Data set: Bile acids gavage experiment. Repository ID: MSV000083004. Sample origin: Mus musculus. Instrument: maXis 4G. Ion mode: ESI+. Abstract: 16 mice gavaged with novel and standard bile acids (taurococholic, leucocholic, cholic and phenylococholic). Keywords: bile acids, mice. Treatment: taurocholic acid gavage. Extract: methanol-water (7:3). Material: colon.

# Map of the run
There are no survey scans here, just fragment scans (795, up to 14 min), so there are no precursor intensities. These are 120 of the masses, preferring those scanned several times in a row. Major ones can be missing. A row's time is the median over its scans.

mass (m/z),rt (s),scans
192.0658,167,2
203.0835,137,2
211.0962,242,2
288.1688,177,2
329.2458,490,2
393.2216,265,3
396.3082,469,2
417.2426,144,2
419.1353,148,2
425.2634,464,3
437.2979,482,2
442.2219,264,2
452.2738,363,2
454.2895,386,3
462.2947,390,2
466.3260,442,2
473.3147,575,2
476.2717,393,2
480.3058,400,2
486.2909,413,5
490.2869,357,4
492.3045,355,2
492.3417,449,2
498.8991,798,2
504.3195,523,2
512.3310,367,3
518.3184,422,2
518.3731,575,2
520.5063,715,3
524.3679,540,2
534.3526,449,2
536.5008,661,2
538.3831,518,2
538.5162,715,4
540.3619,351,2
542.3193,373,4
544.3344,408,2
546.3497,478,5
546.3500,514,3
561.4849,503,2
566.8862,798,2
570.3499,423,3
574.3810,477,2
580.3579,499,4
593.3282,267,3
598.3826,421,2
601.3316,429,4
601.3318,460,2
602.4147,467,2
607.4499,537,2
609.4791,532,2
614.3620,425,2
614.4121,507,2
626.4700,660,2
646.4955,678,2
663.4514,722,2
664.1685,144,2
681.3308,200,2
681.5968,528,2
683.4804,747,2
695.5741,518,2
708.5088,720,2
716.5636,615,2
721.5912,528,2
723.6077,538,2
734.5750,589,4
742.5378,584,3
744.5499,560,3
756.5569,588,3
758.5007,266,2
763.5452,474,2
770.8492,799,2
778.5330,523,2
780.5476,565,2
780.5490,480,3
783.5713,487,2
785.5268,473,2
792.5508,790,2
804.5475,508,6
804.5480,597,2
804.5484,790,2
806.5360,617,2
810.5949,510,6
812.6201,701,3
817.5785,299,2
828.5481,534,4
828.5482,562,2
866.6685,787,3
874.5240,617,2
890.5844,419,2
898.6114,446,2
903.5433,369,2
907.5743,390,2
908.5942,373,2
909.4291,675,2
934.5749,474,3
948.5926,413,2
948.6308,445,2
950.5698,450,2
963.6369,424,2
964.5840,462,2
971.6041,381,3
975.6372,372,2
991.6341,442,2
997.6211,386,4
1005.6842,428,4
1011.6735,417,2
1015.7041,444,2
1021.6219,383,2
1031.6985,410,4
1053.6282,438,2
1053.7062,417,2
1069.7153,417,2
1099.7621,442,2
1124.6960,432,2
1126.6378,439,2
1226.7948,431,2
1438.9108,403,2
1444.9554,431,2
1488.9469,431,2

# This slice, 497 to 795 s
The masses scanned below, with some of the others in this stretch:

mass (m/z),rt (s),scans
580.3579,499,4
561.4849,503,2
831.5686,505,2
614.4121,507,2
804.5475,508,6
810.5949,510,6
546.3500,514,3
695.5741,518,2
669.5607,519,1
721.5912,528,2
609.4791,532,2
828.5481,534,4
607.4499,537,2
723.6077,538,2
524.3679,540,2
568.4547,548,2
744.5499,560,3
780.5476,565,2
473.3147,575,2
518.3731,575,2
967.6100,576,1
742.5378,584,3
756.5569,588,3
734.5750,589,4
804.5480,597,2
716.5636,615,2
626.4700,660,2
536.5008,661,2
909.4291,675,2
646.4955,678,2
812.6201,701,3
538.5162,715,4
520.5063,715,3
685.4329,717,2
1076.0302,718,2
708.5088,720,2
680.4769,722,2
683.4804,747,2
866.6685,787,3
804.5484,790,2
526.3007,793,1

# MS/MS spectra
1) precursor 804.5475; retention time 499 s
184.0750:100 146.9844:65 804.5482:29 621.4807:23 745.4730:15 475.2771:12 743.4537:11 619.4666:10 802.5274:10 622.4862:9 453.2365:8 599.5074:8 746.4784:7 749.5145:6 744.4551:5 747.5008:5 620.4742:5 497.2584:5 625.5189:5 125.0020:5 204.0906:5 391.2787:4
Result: Probably PC 38:7, C46H78NO8P, as [M+H]+. (p = 0.88).
Peak assignments:
146.9844: C4H4O4P+
184.0750: C12H10NO+
619.4666: C34H68O7P+
804.5482: C46H79NO8P+ precursor

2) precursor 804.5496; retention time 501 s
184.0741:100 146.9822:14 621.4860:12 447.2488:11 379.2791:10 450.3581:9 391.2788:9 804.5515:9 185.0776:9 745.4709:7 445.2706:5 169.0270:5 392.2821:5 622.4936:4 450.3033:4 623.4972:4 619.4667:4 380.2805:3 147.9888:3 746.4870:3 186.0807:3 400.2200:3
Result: Probably PC 38:7, C46H78NO8P, as [M+H]+. (p = 0.87).
Peak assignments:
169.0270: C4H10O5P+
184.0741: C5H15NO4P+
445.2706: C23H42O6P+
447.2488: C22H40O7P+
450.3581: C27H48NO4+
804.5515: C46H79NO8P+ precursor

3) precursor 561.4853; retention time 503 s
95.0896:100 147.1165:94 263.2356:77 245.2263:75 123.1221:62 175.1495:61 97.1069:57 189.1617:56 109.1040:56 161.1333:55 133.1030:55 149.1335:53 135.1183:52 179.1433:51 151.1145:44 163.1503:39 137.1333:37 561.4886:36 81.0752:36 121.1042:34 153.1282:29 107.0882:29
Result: Composition C36H65O4+; not identified further. A better scan would help confirm this. Much of the strong signal is not assigned to this ion.

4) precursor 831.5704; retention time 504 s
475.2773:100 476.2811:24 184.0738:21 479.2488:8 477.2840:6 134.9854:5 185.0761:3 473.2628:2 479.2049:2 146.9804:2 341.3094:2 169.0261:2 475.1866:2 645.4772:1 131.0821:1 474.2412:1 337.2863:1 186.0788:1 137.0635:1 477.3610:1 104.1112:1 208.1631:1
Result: Tentatively the lipid PC 38:5 (C46H82NO8P, [M+Na]+). The selected precursor is its M+1 isotope peak. (p = 0.60)

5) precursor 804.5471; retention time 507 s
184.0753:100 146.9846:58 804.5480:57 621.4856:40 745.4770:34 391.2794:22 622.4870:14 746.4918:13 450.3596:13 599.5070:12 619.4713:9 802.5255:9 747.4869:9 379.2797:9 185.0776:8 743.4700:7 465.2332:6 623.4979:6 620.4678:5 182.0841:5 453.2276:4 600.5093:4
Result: Composition C44H80NNaO8P+; not identified further. (p = 0.98). Class: Glycerophospholipids.
Peak assignments:
146.9846: C4H4O4P+
184.0753: C12H10NO+
745.4770: C41H71NaO8P+ loss of C3H9N
804.5480: C44H80NNaO8P+ precursor

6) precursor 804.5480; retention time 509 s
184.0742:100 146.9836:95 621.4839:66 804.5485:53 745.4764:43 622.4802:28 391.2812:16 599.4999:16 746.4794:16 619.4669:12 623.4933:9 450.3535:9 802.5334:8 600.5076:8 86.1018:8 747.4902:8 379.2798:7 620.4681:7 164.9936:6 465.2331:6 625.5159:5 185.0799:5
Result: Composition C44H80NNaO8P+; not identified further. (p = 0.98). Class: Glycerophospholipids.
Peak assignments:
146.9836: C4H4O4P+
391.2812: C22H40NaO4+
450.3535: C25H49NNaO4+
599.4999: C37H68NaO4+
600.5076: C33H72NNaO4P+
745.4764: C41H71NaO8P+ loss of C3H9N
747.4902: C41H73NaO8P+ loss of C3H7N
804.5485: C44H80NNaO8P+ precursor

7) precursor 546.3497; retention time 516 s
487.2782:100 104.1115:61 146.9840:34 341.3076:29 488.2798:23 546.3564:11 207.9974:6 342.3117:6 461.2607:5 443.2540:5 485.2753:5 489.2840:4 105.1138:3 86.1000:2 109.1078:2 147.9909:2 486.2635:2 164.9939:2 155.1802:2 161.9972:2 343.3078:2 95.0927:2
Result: LPC 18:0, C26H54NO7P, [M+Na]+ (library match). Branching and the place of the chain on the backbone are not determined.
Peak assignments:
146.9840: C4H4O4P+
341.3076: C24H39N+•
487.2782: C23H45NaO7P+ loss of C3H9N
546.3564: C26H54NNaO7P+ precursor

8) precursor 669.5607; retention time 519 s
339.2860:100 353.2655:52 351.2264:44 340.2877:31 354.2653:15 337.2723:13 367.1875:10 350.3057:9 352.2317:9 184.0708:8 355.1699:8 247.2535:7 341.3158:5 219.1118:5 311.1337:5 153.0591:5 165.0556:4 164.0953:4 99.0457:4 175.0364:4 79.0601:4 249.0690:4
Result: Best ion formula, uncertain: C38H78NaO7+. Another ion of the same compound would help confirm this. (p = 0.84).
Peak assignments:
339.2860: C19H40NaO3+
353.2655: C19H38NaO4+

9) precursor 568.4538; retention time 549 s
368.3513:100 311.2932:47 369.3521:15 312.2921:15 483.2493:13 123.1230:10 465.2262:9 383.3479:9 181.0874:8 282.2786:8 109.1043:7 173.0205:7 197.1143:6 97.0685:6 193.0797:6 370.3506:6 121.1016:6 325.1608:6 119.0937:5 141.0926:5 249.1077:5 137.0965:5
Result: Best ion formula, uncertain: C33H62NO6+. (p = 0.60).
Peak assignments:
121.1016: C9H13+
137.0965: C9H13O+
282.2786: C18H36NO+
311.2932: C20H39O2+
368.3513: C23H46NO2+

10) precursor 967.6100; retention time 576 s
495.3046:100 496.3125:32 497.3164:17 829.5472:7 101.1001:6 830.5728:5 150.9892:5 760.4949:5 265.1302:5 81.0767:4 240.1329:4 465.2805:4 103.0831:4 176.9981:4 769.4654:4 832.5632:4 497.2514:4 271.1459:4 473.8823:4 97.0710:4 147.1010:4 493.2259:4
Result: C58H90NaO6P2+; most likely C29H45O3P as [2M+Na]+. No structure assigned. Another ion of the same compound would help confirm this. (p = 0.79)

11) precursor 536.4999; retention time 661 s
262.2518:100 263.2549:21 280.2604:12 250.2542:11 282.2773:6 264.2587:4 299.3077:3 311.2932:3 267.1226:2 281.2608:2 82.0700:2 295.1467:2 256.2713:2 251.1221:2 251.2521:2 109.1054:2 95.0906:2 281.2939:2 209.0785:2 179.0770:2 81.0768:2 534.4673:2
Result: Probably Cer 34:2;O2, C34H65NO3, as [M+H]+. A better scan would help confirm this. (p = 0.71).
Peak assignments:
250.2542: C17H32N+
262.2518: C18H32N+

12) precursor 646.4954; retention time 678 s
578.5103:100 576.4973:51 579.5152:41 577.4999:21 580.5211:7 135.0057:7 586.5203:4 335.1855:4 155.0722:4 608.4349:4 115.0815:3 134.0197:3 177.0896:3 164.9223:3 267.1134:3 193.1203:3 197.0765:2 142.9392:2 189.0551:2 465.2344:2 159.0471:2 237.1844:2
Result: Likely inorganic or metal-containing ion. A better scan would help confirm this. (p = 0.78)

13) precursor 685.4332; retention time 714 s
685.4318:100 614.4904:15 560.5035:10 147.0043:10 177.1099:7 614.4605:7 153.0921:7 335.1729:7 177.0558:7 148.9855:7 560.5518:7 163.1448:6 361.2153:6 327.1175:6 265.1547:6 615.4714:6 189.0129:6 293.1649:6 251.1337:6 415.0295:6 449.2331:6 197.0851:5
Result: Composition C42H63NaO4P+; not identified further. Another ion of the same compound would help confirm this.

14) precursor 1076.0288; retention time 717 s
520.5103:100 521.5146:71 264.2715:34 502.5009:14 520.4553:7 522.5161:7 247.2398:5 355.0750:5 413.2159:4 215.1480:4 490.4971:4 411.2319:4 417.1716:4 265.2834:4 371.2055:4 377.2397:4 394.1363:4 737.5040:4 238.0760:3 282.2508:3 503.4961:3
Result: Composition C68H135N2O6+; not identified further. Much of the strong signal is not assigned to this ion.

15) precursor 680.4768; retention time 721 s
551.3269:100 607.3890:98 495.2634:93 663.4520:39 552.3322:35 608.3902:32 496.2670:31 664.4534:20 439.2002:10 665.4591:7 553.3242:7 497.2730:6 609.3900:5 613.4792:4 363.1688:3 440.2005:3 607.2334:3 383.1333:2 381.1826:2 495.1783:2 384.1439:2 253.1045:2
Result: Likely Tris(2,4-di-tert-butylphenyl)phosphate, CC(C)(C)c1ccc(OP(=O)(Oc2ccc(C(C)(C)C)cc2C(C)(C)C)Oc2ccc(C(C)(C)C)cc2C(C)(C)C)c(C(C)(C)C)c1 (C42H63O4P, [M+NH4]+). (p = 0.80). Class: Organic phosphoric acids and derivatives.
Ranked candidates for C42H63O4P [M+NH4]+:
Tris(2,4-di-tert-butylphenyl)phosphate, CC(C)(C)c1ccc(OP(=O)(Oc2ccc(C(C)(C)C)cc2C(C)(C)C)Oc2ccc(C(C)(C)C)cc2C(C)(C)C)c(C(C)(C)C)c1, p=0.80
not listed, p=0.20
Peak assignments:
495.2634: C30H40O4P+
551.3269: C34H48O4P+
607.3890: C38H56O4P+ loss of C4H11N
663.4520: C42H64O4P+ loss of NH3

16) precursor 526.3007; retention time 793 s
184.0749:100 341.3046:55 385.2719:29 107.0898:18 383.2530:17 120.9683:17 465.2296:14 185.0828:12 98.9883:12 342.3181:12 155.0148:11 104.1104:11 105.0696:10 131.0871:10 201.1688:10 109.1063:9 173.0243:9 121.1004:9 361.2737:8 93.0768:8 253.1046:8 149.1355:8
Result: Low-mass fragments fit 121.1004 C9H13+, 105.0696 C8H9+. Formula: undetermined. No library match.

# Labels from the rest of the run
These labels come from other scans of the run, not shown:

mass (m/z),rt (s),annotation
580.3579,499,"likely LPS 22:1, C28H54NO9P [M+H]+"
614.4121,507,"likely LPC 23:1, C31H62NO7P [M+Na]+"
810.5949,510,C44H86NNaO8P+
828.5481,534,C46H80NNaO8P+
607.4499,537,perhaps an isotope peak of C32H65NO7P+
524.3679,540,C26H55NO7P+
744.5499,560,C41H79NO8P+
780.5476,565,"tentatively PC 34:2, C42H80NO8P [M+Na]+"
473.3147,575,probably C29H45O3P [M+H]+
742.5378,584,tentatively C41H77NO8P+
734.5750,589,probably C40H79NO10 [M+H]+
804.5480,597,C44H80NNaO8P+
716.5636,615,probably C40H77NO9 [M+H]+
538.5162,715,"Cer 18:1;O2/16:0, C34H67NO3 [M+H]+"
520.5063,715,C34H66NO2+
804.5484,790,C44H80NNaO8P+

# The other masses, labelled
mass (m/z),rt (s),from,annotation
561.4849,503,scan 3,probably C36H65O4+ (the spectrum may be mixed)
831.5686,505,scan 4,perhaps an isotope peak of C46H82NNaO8P+
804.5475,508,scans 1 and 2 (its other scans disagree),"likely PC 38:7, C46H78NO8P [M+H]+"
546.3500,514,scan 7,"putatively LPC 18:0, C26H54NO7P [M+Na]+"
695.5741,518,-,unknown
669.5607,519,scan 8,tentatively C38H78NaO7+
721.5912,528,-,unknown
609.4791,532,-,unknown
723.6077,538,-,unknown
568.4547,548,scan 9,tentatively C33H62NO6+
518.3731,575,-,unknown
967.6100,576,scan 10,probably C29H45O3P [2M+Na]+
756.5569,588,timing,probably [M+Na]+ of the molecule that gives 734.5750 (C40H79NO10)
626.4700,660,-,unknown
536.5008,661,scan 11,"likely Cer 34:2;O2, C34H65NO3 [M+H]+"
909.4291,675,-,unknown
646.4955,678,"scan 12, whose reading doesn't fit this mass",unknown
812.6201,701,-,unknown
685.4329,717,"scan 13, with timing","probably [M+Na]+ of the molecule that gives 680.4769 (likely Tris(2,4-di-tert-butylphenyl)phosphate), usually a lab contaminant"
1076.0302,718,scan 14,probably C68H135N2O6+ (the spectrum may be mixed)
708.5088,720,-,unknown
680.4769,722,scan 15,"likely Tris(2,4-di-tert-butylphenyl)phosphate, C42H63O4P [M+NH4]+, usually a lab contaminant"
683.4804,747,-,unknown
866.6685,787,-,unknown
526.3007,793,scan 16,unknown

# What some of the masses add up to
- At 589 s, 2 masses probably come from one molecule, C40H79NO10: 734.5750 [M+H]+ and 756.5569 [M+Na]+.
- At 722 s, 2 masses probably come from one molecule, likely Tris(2,4-di-tert-butylphenyl)phosphate (C42H63O4P), usually a lab contaminant: 680.4769 [M+NH4]+ and 685.4329 [M+Na]+.